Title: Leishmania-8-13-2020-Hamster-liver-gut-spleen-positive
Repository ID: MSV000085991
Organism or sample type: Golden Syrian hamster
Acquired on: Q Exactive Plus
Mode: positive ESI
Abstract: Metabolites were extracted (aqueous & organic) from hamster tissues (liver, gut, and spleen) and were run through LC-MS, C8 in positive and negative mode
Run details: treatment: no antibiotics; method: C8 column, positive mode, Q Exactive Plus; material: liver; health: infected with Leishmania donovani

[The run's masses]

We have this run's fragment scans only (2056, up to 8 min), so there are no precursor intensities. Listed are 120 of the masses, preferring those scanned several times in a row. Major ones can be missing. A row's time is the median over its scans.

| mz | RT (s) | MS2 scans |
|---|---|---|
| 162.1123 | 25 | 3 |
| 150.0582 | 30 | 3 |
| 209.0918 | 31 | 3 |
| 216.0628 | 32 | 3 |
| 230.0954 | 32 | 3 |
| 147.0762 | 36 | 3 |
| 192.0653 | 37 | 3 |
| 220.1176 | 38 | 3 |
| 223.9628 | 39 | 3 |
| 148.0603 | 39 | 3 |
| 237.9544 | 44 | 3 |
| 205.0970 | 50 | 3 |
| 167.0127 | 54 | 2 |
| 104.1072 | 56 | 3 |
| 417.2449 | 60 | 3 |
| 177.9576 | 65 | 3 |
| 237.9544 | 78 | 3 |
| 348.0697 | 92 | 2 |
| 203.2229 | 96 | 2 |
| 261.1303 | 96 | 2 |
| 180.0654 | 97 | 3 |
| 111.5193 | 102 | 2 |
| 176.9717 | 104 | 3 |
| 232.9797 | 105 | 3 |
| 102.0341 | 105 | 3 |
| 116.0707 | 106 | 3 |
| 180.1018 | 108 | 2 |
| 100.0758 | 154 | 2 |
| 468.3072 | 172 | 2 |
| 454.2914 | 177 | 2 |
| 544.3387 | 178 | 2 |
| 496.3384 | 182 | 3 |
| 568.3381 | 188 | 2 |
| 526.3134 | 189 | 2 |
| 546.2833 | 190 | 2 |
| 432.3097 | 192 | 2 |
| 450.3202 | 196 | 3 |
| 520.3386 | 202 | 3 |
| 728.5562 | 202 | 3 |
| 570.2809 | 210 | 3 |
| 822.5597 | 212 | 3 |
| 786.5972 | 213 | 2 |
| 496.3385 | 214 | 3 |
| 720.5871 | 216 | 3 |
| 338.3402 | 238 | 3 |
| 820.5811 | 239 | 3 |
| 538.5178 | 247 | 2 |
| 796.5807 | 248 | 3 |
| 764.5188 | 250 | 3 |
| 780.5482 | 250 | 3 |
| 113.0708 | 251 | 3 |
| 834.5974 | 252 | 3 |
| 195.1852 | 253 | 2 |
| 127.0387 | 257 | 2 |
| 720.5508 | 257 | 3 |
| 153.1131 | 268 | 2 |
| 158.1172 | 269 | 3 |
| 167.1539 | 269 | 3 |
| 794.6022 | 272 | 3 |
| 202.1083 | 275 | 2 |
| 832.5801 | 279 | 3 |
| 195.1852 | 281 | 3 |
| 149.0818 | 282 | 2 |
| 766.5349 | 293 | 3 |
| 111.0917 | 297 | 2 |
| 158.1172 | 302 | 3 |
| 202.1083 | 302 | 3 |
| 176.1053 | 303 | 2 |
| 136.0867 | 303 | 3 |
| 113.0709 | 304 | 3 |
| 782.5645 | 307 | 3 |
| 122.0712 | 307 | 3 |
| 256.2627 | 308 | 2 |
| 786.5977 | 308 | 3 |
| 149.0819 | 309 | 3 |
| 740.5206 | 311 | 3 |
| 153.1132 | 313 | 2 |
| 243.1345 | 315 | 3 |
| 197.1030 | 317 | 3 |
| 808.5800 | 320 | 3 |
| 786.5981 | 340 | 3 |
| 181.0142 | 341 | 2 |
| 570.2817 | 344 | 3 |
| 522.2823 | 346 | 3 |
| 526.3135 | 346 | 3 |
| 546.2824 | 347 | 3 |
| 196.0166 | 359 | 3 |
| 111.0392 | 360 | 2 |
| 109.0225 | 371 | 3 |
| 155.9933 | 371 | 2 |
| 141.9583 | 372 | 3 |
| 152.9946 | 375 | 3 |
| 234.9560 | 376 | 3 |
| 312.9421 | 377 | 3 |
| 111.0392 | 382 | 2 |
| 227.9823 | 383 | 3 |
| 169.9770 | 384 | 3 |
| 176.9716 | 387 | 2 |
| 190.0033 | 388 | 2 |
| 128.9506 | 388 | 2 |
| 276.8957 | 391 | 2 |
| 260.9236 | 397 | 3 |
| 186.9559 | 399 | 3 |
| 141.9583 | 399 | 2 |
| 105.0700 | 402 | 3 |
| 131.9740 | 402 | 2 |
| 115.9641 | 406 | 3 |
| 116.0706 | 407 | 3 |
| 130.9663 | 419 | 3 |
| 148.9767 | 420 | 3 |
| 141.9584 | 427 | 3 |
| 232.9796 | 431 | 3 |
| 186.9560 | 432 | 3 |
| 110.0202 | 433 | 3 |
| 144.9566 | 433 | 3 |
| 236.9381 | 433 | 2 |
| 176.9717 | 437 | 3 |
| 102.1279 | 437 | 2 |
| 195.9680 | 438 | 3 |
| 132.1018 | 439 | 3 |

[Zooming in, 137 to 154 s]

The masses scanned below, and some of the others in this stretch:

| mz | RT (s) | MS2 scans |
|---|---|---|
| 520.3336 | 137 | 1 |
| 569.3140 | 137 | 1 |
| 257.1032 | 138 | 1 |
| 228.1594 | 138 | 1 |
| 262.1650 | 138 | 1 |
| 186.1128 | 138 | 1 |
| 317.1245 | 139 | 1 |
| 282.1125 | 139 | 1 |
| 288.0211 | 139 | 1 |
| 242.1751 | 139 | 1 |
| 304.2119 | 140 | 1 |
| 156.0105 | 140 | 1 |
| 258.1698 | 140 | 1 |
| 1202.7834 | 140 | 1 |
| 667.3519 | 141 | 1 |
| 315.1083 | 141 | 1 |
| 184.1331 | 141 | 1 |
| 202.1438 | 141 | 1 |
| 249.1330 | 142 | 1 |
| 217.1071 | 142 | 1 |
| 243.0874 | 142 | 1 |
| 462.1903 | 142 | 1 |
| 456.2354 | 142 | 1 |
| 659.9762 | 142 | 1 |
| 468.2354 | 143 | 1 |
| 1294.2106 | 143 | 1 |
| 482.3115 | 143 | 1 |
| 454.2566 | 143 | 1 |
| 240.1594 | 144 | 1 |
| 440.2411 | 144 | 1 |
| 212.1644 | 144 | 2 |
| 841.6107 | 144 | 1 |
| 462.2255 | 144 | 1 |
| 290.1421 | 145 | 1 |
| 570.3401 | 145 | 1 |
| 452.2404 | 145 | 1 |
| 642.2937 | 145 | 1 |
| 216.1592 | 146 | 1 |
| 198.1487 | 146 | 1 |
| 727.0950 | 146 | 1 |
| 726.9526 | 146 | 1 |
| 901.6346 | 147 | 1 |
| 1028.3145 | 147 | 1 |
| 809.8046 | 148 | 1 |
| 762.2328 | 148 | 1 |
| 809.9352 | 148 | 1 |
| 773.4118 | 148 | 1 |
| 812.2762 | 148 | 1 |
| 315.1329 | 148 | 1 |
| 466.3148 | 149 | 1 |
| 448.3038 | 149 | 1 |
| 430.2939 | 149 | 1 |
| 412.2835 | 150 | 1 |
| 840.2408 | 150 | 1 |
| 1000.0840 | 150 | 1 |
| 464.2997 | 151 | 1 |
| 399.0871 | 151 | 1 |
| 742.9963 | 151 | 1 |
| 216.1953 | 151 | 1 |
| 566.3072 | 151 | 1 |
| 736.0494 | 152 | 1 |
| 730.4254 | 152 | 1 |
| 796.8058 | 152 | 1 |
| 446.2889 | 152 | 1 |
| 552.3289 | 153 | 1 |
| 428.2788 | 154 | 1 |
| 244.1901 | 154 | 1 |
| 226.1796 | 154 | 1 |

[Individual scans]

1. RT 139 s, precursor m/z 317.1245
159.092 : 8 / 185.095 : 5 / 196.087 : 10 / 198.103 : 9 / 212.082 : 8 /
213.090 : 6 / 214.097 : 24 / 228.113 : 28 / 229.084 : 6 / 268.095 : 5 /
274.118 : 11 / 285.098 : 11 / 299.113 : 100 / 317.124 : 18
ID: C15H17N4O4+; most likely C15H16N4O4 as [M+H]+. No structure assigned.
Peaks: 159.092 C10H11N2+ (C5H6N2O4 lost); 196.087 C12H10N3+ (C3H7NO4 lost); 198.103 C12H12N3+ (C3H5NO4 lost); 212.082 C12H10N3O+ (C3H7NO3 lost); 214.097 C12H12N3O+ (C3H5NO3 lost); 228.113 C13H14N3O+ (C2H3NO3 lost); 274.118 C14H16N3O3+ (HNCO lost); 285.098 C14H13N4O3+ (CH4O lost); 299.113 C15H15N4O3+ (H2O lost); 317.124 C15H17N4O4+ precursor

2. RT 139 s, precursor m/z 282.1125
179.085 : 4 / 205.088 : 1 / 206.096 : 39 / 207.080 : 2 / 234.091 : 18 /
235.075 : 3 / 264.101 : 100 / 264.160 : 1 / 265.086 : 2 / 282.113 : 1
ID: [M+H]+ of C17H15NO3, probably Noroliveroline, OC1c2ccccc2-c2c3c(cc4c2C1NCC4)OCO3.
Ranked candidates for C17H15NO3 [M+H]+: Noroliveroline, OC1c2ccccc2-c2c3c(cc4c2C1NCC4)OCO3 0.73; not listed 0.27
Peaks: 206.096 C15H12N+ (C2H4O3 lost); 234.091 C16H12NO+ (CH4O2 lost); 264.101 C17H14NO2+ (H2O lost); 282.113 C17H16NO3+ precursor

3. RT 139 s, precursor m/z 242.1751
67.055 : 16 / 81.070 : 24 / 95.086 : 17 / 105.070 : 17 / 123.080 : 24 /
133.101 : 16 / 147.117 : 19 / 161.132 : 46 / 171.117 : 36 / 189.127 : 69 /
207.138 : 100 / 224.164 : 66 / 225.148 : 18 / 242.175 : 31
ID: Composition C13H24NO3+; not identified further.
Peaks: 67.055 C5H7+ (C8H17NO3 lost); 81.070 C6H9+ (C7H15NO3 lost); 95.086 C7H11+ (C6H13NO3 lost); 105.070 C8H9+; 123.080 C8H11O+ (C5H13NO2 lost); 133.101 C10H13+; 147.117 C11H15+; 161.132 C12H17+; 171.117 C13H15+; 189.127 C13H17O+ (2 H2O + NH3 lost); 207.138 C13H19O2+ (H2O + NH3 lost); 224.164 C13H22NO2+ (H2O lost); 225.148 C13H21O3+ (NH3 lost); 242.175 C13H24NO3+ precursor

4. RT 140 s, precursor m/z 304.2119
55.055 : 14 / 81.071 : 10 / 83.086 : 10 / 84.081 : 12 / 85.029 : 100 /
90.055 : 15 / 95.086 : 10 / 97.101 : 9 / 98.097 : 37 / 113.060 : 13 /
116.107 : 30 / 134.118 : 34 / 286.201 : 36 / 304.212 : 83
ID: acylcarnitine; CAR 8:0;O; C15H29NO5; [M+H]+. The places of the oxygens and of any double bond are not determined.
Peaks: 55.055 C4H7+; 81.071 C6H9+; 83.086 C6H11+; 84.081 C5H10N+; 85.029 C4H5O2+; 90.055 C3H8NO2+; 95.086 C7H11+; 97.101 C7H13+; 98.097 C6H12N+; 113.060 C6H9O2+ (C9H21NO3 lost); 116.107 C6H14NO+ (C9H16O4 lost); 134.118 C6H16NO2+ (C9H14O3 lost); 286.201 C15H28NO4+ (H2O lost); 304.212 C15H30NO5+ precursor

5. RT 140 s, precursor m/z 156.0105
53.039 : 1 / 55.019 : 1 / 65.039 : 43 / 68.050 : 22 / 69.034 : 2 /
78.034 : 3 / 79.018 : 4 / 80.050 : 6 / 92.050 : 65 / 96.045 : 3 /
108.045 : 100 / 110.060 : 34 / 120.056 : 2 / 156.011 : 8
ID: Composition C6H6NO2S+; not identified further.
Peaks: 65.039 C5H5+ (CHNO2S lost); 68.050 C4H6N+ (C2O2S lost); 80.050 C5H6N+ (CO2S lost); 92.050 C6H6N+ (O2S lost); 108.045 C6H6NO+ (OS lost); 156.011 C6H6NO2S+ precursor

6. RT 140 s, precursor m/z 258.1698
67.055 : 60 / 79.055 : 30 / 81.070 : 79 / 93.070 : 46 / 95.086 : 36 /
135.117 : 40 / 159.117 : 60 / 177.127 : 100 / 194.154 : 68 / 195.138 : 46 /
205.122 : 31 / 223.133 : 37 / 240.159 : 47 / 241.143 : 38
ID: Composition C13H24NO4+; not identified further.
Peaks: 67.055 C5H7+ (C8H17NO4 lost); 79.055 C6H7+ (C7H17NO4 lost); 81.070 C6H9+ (C7H15NO4 lost); 93.070 C7H9+ (C6H15NO4 lost); 95.086 C7H11+ (C6H13NO4 lost); 135.117 C10H15+ (C3H9NO4 lost); 159.117 C12H15+; 177.127 C12H17O+; 194.154 C12H20NO+ (CH2O2 + H2O lost); 195.138 C12H19O2+ (CH5NO2 lost); 205.122 C13H17O2+ (2 H2O + NH3 lost); 223.133 C13H19O3+ (H2O + NH3 lost); 240.159 C13H22NO3+ (H2O lost); 241.143 C13H21O4+ (NH3 lost)

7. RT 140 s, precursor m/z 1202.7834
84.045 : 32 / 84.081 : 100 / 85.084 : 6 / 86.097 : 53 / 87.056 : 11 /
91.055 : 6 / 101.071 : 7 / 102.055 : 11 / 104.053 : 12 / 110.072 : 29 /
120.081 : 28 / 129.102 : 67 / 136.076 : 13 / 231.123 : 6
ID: By mass alone: 120.081 C8H10N+, 110.072 C5H8N3+, 102.055 C4H8NO2+, 101.071 C4H9N2O+, 91.055 C7H7+, 87.056 C3H7N2O+, 86.097 C5H12N+, 84.081 C5H10N+, 84.045 C4H6NO+. Possible markers: 120.081 (phenylalanine immonium), 110.072 (histidine immonium), 86.097 (leucine or isoleucine immonium).

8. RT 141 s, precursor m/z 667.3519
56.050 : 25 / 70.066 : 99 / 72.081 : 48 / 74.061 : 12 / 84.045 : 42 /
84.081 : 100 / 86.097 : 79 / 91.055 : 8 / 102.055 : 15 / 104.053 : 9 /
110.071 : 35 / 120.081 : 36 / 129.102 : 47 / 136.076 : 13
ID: By mass alone: 120.081 C8H10N+, 110.071 C5H8N3+, 102.055 C4H8NO2+, 91.055 C7H7+, 86.097 C5H12N+, 84.081 C5H10N+, 84.045 C4H6NO+, 74.061 C3H8NO+, 72.081 C4H10N+, 70.066 C4H8N+, 56.050 C3H6N+. Possible markers: 120.081 (phenylalanine immonium), 110.071 (histidine immonium), 84.081 (lysine or pipecolate immonium).

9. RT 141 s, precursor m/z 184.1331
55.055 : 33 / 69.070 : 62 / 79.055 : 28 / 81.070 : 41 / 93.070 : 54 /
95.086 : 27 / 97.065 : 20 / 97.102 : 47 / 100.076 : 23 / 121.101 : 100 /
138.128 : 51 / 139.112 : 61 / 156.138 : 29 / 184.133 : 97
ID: Composition C10H18NO2+; not identified further.
Peaks: 55.055 C4H7+ (C6H11NO2 lost); 69.070 C5H9+ (C5H9NO2 lost); 79.055 C6H7+ (C4H11NO2 lost); 81.070 C6H9+ (C4H9NO2 lost); 93.070 C7H9+ (C3H9NO2 lost); 95.086 C7H11+ (C3H7NO2 lost); 97.065 C6H9O+ (C4H9NO lost); 97.102 C7H13+ (C3H5NO2 lost); 100.076 C5H10NO+ (C5H8O lost); 121.101 C9H13+ (CH5NO2 lost); 138.128 C9H16N+ (CH2O2 lost); 139.112 C9H15O+ (CH3NO lost); 156.138 C9H18NO+ (CO lost); 184.133 C10H18NO2+ precursor

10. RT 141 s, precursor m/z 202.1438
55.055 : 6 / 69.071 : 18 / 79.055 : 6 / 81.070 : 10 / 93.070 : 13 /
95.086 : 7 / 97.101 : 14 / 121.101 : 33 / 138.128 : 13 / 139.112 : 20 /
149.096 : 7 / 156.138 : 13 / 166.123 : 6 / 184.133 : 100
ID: Tentatively 10-amino-10-oxodecanoic acid, NC(=O)CCCCCCCCC(=O)O (C10H19NO3, [M+H]+). Likely class: Fatty Acyls.
Ranked candidates for C10H19NO3 [M+H]+: 10-amino-10-oxodecanoic acid, NC(=O)CCCCCCCCC(=O)O 0.61; 8-amino-3,6-dimethyl-8-oxooctanoic acid, CC(CCC(C)CC(=O)O)CC(N)=O 0.08; not listed 0.31
Peaks: 55.055 C4H7+ (C6H13NO3 lost); 69.071 C5H9+ (C5H11NO3 lost); 79.055 C6H7+; 81.070 C6H9+ (C4H11NO3 lost); 93.070 C7H9+; 95.086 C7H11+ (C3H9NO3 lost); 97.101 C7H13+ (C3H7NO3 lost); 121.101 C9H13+; 138.128 C9H16N+ (CH2O2 + H2O lost); 139.112 C9H15O+ (CH5NO2 lost); 149.096 C10H13O+ (2 H2O + NH3 lost); 156.138 C9H18NO+ (CH2O2 lost); 166.123 C10H16NO+ (2 H2O lost); 184.133 C10H18NO2+ (H2O lost)

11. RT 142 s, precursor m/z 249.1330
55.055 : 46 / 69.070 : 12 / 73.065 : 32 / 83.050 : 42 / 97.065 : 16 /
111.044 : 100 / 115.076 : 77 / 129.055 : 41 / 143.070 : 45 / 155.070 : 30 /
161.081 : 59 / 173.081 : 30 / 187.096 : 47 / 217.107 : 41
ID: C11H21O6+; most likely C11H20O6 as [M+H]+. No structure assigned.
Ranked candidates for C11H20O6 [M+H]+: 6-O-[2-(2-hydroxyethoxy)ethyl] 1-O-methyl hexanedioate, COC(=O)CCCCC(=O)OCCOCCO (in silico) 0.13; O=C(O)CCCCCC(=O)OCCOCCO (in silico) 0.04; not listed 0.83
Peaks: 55.055 C4H7+ (C7H14O6 lost); 69.070 C5H9+ (C6H12O6 lost); 73.065 C4H9O+ (C7H12O5 lost); 83.050 C5H7O+ (C6H14O5 lost); 97.065 C6H9O+ (C5H12O5 lost); 111.044 C6H7O2+; 115.076 C6H11O2+ (C5H10O4 lost); 129.055 C6H9O3+ (C5H12O3 lost); 143.070 C7H11O3+ (C4H10O3 lost); 155.070 C8H11O3+; 161.081 C7H13O4+ (C4H8O2 lost); 173.081 C8H13O4+ (C3H8O2 lost); 187.096 C9H15O4+ (C2H6O2 lost); 217.107 C10H17O5+ (CH4O lost)

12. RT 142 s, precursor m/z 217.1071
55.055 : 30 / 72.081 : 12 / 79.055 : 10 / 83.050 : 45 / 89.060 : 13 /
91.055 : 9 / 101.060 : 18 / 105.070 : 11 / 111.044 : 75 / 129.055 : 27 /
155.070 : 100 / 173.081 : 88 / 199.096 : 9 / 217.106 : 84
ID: Precursor loses C6H10O5 to 55.055. By mass alone: 129.055 C6H9O3+, 111.044 C6H7O2+, 101.060 C5H9O2+, 89.060 C4H9O2+, 83.050 C5H7O+, 79.055 C6H7+, 72.081 C4H10N+, 55.055 C4H7+.

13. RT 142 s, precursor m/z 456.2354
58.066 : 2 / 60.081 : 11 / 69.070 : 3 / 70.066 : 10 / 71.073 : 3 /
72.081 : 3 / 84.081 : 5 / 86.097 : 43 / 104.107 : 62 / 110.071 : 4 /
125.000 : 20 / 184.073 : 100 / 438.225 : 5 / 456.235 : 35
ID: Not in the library, but it fragments like LPC 10:0 offset by +43.9898 = +CO2. Likely C19H38NO9P, observed as [M+H]+. Reads as a carboxyl group added. The scaffold is a hypothesis.
Peaks: 58.066 C3H8N+; 60.081 C3H10N+; 70.066 C4H8N+; 72.081 C4H10N+; 84.081 C5H10N+; 86.097 C5H12N+; 104.107 C5H14NO+; 125.000 C2H6O4P+; 184.073 C5H15NO4P+; 438.225 C19H37NO8P+ (H2O lost); 456.235 C19H39NO9P+ precursor

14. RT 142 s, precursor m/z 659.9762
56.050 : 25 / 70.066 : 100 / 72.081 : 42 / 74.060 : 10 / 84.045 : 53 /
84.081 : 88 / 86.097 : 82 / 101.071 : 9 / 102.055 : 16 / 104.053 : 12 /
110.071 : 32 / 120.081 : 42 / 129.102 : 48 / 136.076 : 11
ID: By mass alone: 120.081 C8H10N+, 110.071 C5H8N3+, 102.055 C4H8NO2+, 101.071 C4H9N2O+, 86.097 C5H12N+, 84.081 C5H10N+, 84.045 C4H6NO+, 74.060 C3H8NO+, 72.081 C4H10N+, 70.066 C4H8N+, 56.050 C3H6N+. Possible markers: 120.081 (phenylalanine immonium), 110.071 (histidine immonium), 86.097 (leucine or isoleucine immonium).

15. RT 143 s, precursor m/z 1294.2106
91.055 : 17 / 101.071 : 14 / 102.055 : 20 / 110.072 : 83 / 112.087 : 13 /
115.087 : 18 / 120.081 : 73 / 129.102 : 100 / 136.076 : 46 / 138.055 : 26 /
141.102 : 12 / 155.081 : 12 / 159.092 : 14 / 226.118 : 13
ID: By mass alone: 159.092 C10H11N2+, 120.081 C8H10N+, 115.087 C5H11N2O+, 112.087 C5H10N3+, 110.072 C5H8N3+, 102.055 C4H8NO2+, 101.071 C4H9N2O+, 91.055 C7H7+. Possible markers: 120.081 (phenylalanine immonium), 110.072 (histidine immonium), 91.055 (benzyl or tropylium).

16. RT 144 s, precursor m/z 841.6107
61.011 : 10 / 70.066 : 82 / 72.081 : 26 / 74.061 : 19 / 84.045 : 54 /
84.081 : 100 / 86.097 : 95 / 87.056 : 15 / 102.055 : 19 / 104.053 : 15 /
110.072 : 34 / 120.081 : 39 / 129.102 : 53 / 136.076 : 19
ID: By mass alone: 120.081 C8H10N+, 110.072 C5H8N3+, 102.055 C4H8NO2+, 87.056 C3H7N2O+, 86.097 C5H12N+, 84.081 C5H10N+, 84.045 C4H6NO+, 74.061 C3H8NO+, 72.081 C4H10N+, 70.066 C4H8N+. Possible markers: 120.081 (phenylalanine immonium), 110.072 (histidine immonium), 86.097 (leucine or isoleucine immonium).

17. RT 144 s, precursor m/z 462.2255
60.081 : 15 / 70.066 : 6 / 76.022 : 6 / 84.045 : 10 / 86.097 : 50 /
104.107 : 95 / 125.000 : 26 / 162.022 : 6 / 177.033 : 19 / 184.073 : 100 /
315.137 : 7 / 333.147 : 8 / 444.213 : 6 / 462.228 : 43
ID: By mass alone: 104.107 C5H14NO+, 86.097 C5H12N+, 84.045 C4H6NO+, 70.066 C4H8N+, 60.081 C3H10N+. Possible markers: 104.107 (choline). Candidate ion formulas, none certain: C20H36N3O7S+, score 0.37.

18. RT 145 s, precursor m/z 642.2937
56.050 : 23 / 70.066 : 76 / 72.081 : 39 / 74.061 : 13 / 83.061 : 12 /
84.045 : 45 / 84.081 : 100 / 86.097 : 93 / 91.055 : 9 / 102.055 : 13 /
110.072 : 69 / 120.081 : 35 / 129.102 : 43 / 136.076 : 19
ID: By mass alone: 120.081 C8H10N+, 110.072 C5H8N3+, 102.055 C4H8NO2+, 91.055 C7H7+, 86.097 C5H12N+, 84.081 C5H10N+, 84.045 C4H6NO+, 83.061 C4H7N2+, 74.061 C3H8NO+, 72.081 C4H10N+, 70.066 C4H8N+, 56.050 C3H6N+. Possible markers: 120.081 (phenylalanine immonium), 110.072 (histidine immonium), 84.081 (lysine or pipecolate immonium).

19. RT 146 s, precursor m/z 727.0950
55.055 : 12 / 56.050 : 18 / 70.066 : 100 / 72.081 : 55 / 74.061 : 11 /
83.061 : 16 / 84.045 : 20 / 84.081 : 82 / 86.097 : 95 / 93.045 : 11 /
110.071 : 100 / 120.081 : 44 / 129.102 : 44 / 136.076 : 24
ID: By mass alone: 120.081 C8H10N+, 110.071 C5H8N3+, 93.045 C5H5N2+, 86.097 C5H12N+, 84.081 C5H10N+, 84.045 C4H6NO+, 83.061 C4H7N2+, 74.061 C3H8NO+, 72.081 C4H10N+, 70.066 C4H8N+, 56.050 C3H6N+, 55.055 C4H7+. Possible markers: 120.081 (phenylalanine immonium), 110.071 (histidine immonium), 86.097 (leucine or isoleucine immonium).

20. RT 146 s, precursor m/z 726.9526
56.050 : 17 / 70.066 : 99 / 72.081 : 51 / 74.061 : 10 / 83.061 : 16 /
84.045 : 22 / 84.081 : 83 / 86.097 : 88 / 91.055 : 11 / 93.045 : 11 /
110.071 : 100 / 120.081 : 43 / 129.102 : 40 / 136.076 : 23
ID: By mass alone: 120.081 C8H10N+, 110.071 C5H8N3+, 93.045 C5H5N2+, 91.055 C7H7+, 86.097 C5H12N+, 84.081 C5H10N+, 84.045 C4H6NO+, 83.061 C4H7N2+, 74.061 C3H8NO+, 72.081 C4H10N+, 70.066 C4H8N+, 56.050 C3H6N+. Possible markers: 120.081 (phenylalanine immonium), 110.071 (histidine immonium), 86.097 (leucine or isoleucine immonium).

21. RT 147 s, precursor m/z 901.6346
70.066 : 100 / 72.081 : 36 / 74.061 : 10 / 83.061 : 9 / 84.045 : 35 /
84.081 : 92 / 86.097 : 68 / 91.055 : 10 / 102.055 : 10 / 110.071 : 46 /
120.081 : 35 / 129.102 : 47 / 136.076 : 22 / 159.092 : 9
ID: By mass alone: 159.092 C10H11N2+, 120.081 C8H10N+, 110.071 C5H8N3+, 102.055 C4H8NO2+, 91.055 C7H7+, 86.097 C5H12N+, 84.081 C5H10N+, 84.045 C4H6NO+, 83.061 C4H7N2+, 74.061 C3H8NO+, 72.081 C4H10N+, 70.066 C4H8N+. Possible markers: 120.081 (phenylalanine immonium), 110.071 (histidine immonium), 86.097 (leucine or isoleucine immonium).

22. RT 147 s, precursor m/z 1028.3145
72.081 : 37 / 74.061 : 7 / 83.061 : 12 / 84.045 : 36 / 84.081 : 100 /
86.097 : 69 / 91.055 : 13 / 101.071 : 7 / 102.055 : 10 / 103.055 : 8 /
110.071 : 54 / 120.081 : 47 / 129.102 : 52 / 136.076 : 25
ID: By mass alone: 120.081 C8H10N+, 110.071 C5H8N3+, 103.055 C8H7+, 102.055 C4H8NO2+, 101.071 C4H9N2O+, 91.055 C7H7+, 86.097 C5H12N+, 84.081 C5H10N+, 84.045 C4H6NO+, 83.061 C4H7N2+, 74.061 C3H8NO+, 72.081 C4H10N+. Possible markers: 120.081 (phenylalanine immonium), 110.071 (histidine immonium), 86.097 (leucine or isoleucine immonium).

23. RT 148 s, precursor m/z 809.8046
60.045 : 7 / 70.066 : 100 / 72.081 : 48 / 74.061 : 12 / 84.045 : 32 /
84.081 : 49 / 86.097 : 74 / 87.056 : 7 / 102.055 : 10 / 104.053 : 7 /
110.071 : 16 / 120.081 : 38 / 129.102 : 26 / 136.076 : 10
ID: By mass alone: 120.081 C8H10N+, 110.071 C5H8N3+, 102.055 C4H8NO2+, 87.056 C3H7N2O+, 86.097 C5H12N+, 84.081 C5H10N+, 84.045 C4H6NO+, 74.061 C3H8NO+, 72.081 C4H10N+, 70.066 C4H8N+, 60.045 C2H6NO+. Possible markers: 120.081 (phenylalanine immonium), 110.071 (histidine immonium), 86.097 (leucine or isoleucine immonium).

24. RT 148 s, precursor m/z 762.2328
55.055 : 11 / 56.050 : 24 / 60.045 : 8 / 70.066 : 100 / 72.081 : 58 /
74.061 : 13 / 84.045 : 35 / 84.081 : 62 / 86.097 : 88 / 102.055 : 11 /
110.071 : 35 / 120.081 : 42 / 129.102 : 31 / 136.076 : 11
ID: By mass alone: 120.081 C8H10N+, 110.071 C5H8N3+, 102.055 C4H8NO2+, 86.097 C5H12N+, 84.081 C5H10N+, 84.045 C4H6NO+, 74.061 C3H8NO+, 72.081 C4H10N+, 70.066 C4H8N+, 60.045 C2H6NO+, 56.050 C3H6N+, 55.055 C4H7+. Possible markers: 120.081 (phenylalanine immonium), 110.071 (histidine immonium), 86.097 (leucine or isoleucine immonium).

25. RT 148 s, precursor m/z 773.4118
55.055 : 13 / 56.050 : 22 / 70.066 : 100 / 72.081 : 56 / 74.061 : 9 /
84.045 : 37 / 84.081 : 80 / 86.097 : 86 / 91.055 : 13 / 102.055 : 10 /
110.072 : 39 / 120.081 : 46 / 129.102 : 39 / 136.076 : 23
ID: By mass alone: 120.081 C8H10N+, 110.072 C5H8N3+, 102.055 C4H8NO2+, 91.055 C7H7+, 86.097 C5H12N+, 84.081 C5H10N+, 84.045 C4H6NO+, 74.061 C3H8NO+, 72.081 C4H10N+, 70.066 C4H8N+, 56.050 C3H6N+, 55.055 C4H7+. Possible markers: 120.081 (phenylalanine immonium), 110.072 (histidine immonium), 86.097 (leucine or isoleucine immonium).

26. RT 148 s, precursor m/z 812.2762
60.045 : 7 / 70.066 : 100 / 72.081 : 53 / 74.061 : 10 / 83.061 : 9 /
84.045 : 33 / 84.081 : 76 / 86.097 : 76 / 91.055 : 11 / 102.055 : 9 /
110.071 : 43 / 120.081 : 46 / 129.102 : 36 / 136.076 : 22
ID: By mass alone: 120.081 C8H10N+, 110.071 C5H8N3+, 102.055 C4H8NO2+, 91.055 C7H7+, 86.097 C5H12N+, 84.081 C5H10N+, 84.045 C4H6NO+, 83.061 C4H7N2+, 74.061 C3H8NO+, 72.081 C4H10N+, 70.066 C4H8N+, 60.045 C2H6NO+. Possible markers: 120.081 (phenylalanine immonium), 110.071 (histidine immonium), 86.097 (leucine or isoleucine immonium).

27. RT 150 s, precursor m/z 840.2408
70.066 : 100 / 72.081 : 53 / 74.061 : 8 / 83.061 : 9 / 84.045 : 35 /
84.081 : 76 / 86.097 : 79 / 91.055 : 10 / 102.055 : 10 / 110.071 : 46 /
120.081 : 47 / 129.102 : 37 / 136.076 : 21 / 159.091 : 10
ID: By mass alone: 159.091 C10H11N2+, 120.081 C8H10N+, 110.071 C5H8N3+, 102.055 C4H8NO2+, 91.055 C7H7+, 86.097 C5H12N+, 84.081 C5H10N+, 84.045 C4H6NO+, 83.061 C4H7N2+, 74.061 C3H8NO+, 72.081 C4H10N+, 70.066 C4H8N+. Possible markers: 120.081 (phenylalanine immonium), 110.071 (histidine immonium), 86.097 (leucine or isoleucine immonium).

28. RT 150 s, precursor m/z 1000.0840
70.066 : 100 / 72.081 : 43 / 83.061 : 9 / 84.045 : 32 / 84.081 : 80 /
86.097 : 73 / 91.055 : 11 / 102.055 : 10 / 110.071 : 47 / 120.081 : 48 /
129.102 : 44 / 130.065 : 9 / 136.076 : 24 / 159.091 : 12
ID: By mass alone: 159.091 C10H11N2+, 130.065 C9H8N+, 120.081 C8H10N+, 110.071 C5H8N3+, 102.055 C4H8NO2+, 91.055 C7H7+, 86.097 C5H12N+, 84.081 C5H10N+, 84.045 C4H6NO+, 83.061 C4H7N2+, 72.081 C4H10N+, 70.066 C4H8N+. Possible markers: 120.081 (phenylalanine immonium), 110.071 (histidine immonium), 86.097 (leucine or isoleucine immonium).

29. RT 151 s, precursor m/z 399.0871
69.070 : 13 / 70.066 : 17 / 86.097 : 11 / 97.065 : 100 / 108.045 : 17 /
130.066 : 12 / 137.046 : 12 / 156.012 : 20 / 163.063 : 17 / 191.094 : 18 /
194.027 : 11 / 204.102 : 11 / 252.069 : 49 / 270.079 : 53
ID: Tentatively Indiplon, CC(=O)N(C)c1cccc(-c2ccnc3c(C(=O)c4cccs4)cnn23)c1 (C20H16N4O2S, [M+Na]+).
Ranked candidates for C20H16N4O2S [M+Na]+: Indiplon, CC(=O)N(C)c1cccc(-c2ccnc3c(C(=O)c4cccs4)cnn23)c1 0.58; not listed 0.42
Peaks: 69.070 C5H9+; 70.066 C4H8N+; 97.065 C6H9O+; 108.045 C6H6NO+; 130.066 C9H8N+; 137.046 C5H5N4O+; 156.012 C6H6NO2S+; 163.063 C9H9NO2+•; 191.094 C9H11N4O+; 194.027 C9H8NO2S+; 270.079 C18H10N2O+•

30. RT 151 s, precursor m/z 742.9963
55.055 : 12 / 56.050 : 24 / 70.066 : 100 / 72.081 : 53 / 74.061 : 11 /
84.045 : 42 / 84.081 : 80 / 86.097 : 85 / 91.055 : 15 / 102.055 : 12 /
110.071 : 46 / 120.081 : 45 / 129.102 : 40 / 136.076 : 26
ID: By mass alone: 120.081 C8H10N+, 110.071 C5H8N3+, 102.055 C4H8NO2+, 91.055 C7H7+, 86.097 C5H12N+, 84.081 C5H10N+, 84.045 C4H6NO+, 74.061 C3H8NO+, 72.081 C4H10N+, 70.066 C4H8N+, 56.050 C3H6N+, 55.055 C4H7+. Possible markers: 120.081 (phenylalanine immonium), 110.071 (histidine immonium), 86.097 (leucine or isoleucine immonium).

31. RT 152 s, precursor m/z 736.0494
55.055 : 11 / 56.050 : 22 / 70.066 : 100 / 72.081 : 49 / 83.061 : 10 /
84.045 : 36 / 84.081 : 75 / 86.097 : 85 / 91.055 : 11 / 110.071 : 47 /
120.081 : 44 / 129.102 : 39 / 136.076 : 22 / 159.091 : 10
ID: By mass alone: 120.081 C8H10N+, 110.071 C5H8N3+, 91.055 C7H7+, 86.097 C5H12N+, 84.081 C5H10N+, 84.045 C4H6NO+, 83.061 C4H7N2+, 72.081 C4H10N+, 70.066 C4H8N+, 56.050 C3H6N+, 55.055 C4H7+. Possible markers: 120.081 (phenylalanine immonium), 110.071 (histidine immonium), 84.081 (lysine or pipecolate immonium).

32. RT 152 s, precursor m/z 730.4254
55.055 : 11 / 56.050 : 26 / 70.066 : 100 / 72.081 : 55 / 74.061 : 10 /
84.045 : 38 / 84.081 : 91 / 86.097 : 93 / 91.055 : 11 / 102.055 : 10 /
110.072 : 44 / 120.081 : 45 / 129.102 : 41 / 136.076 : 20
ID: By mass alone: 120.081 C8H10N+, 110.072 C5H8N3+, 102.055 C4H8NO2+, 91.055 C7H7+, 86.097 C5H12N+, 84.081 C5H10N+, 84.045 C4H6NO+, 74.061 C3H8NO+, 72.081 C4H10N+, 70.066 C4H8N+, 56.050 C3H6N+, 55.055 C4H7+. Possible markers: 120.081 (phenylalanine immonium), 110.072 (histidine immonium), 86.097 (leucine or isoleucine immonium). Candidate ion formulas, none certain: C39H60N3O10+, score 0.13.

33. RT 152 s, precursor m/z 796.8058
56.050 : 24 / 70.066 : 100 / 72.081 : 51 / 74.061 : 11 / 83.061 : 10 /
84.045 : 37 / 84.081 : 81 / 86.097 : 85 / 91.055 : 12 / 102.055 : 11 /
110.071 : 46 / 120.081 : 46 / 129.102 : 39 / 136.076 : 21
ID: By mass alone: 120.081 C8H10N+, 110.071 C5H8N3+, 102.055 C4H8NO2+, 91.055 C7H7+, 86.097 C5H12N+, 84.081 C5H10N+, 84.045 C4H6NO+, 83.061 C4H7N2+, 74.061 C3H8NO+, 72.081 C4H10N+, 70.066 C4H8N+, 56.050 C3H6N+. Possible markers: 120.081 (phenylalanine immonium), 110.071 (histidine immonium), 86.097 (leucine or isoleucine immonium).

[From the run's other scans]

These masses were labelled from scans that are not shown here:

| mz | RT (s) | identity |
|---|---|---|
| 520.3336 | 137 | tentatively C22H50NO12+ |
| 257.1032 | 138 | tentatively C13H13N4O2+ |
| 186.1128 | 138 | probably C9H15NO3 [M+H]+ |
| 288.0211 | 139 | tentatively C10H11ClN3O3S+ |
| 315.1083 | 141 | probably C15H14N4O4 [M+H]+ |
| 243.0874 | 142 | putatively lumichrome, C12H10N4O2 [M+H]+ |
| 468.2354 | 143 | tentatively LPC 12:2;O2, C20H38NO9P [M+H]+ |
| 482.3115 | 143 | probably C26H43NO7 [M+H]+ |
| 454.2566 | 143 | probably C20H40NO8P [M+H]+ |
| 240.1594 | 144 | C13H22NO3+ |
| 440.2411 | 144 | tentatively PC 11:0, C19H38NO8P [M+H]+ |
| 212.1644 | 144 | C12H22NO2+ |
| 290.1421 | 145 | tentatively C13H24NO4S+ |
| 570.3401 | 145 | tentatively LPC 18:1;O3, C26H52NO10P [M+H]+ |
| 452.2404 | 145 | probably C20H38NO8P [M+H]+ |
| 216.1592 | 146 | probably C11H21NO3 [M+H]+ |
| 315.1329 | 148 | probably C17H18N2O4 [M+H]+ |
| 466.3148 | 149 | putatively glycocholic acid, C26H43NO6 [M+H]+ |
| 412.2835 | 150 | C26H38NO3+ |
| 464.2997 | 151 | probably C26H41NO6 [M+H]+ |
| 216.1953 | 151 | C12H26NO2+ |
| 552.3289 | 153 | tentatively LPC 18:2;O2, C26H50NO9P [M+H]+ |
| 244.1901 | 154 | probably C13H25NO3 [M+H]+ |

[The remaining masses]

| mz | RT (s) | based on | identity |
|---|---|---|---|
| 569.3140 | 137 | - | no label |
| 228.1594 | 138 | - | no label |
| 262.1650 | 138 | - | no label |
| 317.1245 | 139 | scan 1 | probably C15H16N4O4 [M+H]+ |
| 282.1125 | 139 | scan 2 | likely Noroliveroline, C17H15NO3 [M+H]+ |
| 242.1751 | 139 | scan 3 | C13H24NO3+ |
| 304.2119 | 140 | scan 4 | CAR 8:0;O, C15H29NO5 [M+H]+ |
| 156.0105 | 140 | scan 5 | C6H6NO2S+ |
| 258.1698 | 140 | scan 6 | C13H24NO4+ |
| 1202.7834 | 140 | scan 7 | no label |
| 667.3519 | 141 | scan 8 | no label |
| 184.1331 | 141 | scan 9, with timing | probably [M+H-H2O]+ of the molecule that gives 202.1438 (tentatively 10-amino-10-oxodecanoic acid) |
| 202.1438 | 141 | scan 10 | tentatively 10-amino-10-oxodecanoic acid, C10H19NO3 [M+H]+ |
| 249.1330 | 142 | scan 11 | probably C11H20O6 [M+H]+ |
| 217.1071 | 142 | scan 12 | no label |
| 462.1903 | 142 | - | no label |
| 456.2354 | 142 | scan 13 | probably C19H38NO9P [M+H]+ |
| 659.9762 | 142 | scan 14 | no label |
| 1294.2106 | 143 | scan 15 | no label |
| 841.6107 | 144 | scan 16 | no label |
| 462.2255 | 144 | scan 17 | no label |
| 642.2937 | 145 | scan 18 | no label |
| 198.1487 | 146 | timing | probably [M+H-H2O]+ of the molecule that gives 216.1592 (C11H21NO3) |
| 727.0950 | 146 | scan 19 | no label |
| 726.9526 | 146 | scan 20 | no label |
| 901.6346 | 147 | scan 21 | no label |
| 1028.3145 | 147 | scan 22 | no label |
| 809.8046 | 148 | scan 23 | no label |
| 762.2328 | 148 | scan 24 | no label |
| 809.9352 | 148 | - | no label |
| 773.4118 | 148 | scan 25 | no label |
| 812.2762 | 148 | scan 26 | no label |
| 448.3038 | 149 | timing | probably [M+H-H2O]+ of the molecule that gives 466.3148 (putatively glycocholic acid) |
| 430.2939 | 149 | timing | probably [M+H-2H2O]+ of the molecule that gives 466.3148 (putatively glycocholic acid) |
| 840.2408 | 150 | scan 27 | no label |
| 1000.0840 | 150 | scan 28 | no label |
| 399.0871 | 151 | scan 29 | tentatively Indiplon, C20H16N4O2S [M+Na]+ |
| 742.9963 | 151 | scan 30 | no label |
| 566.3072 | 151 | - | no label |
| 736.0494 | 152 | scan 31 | no label |
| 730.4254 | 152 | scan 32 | no label |
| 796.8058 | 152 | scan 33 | no label |
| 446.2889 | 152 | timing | probably [M+H-H2O]+ of the molecule that gives 464.2997 (C26H41NO6) |
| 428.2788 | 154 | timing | probably [M+H-2H2O]+ of the molecule that gives 464.2997 (C26H41NO6) |
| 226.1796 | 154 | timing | probably [M+H-H2O]+ of the molecule that gives 244.1901 (C13H25NO3) |

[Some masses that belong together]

- At 141 s, 2 masses probably come from one molecule, tentatively 10-amino-10-oxodecanoic acid (C10H19NO3): 202.1438 [M+H]+ and 184.1331 [M+H-H2O]+.
- At 146 s, 2 masses probably come from one molecule, C11H21NO3: 216.1592 [M+H]+ and 198.1487 [M+H-H2O]+.
- At 149 s, 3 masses probably come from one molecule, putatively glycocholic acid (C26H43NO6): 466.3148 [M+H]+, 448.3038 [M+H-H2O]+ and 430.2939 [M+H-2H2O]+.
- At 151 s, 3 masses probably come from one molecule, C26H41NO6: 464.2997 [M+H]+, 446.2889 [M+H-H2O]+ and 428.2788 [M+H-2H2O]+.
- At 154 s, 2 masses probably come from one molecule, C13H25NO3: 244.1901 [M+H]+ and 226.1796 [M+H-H2O]+.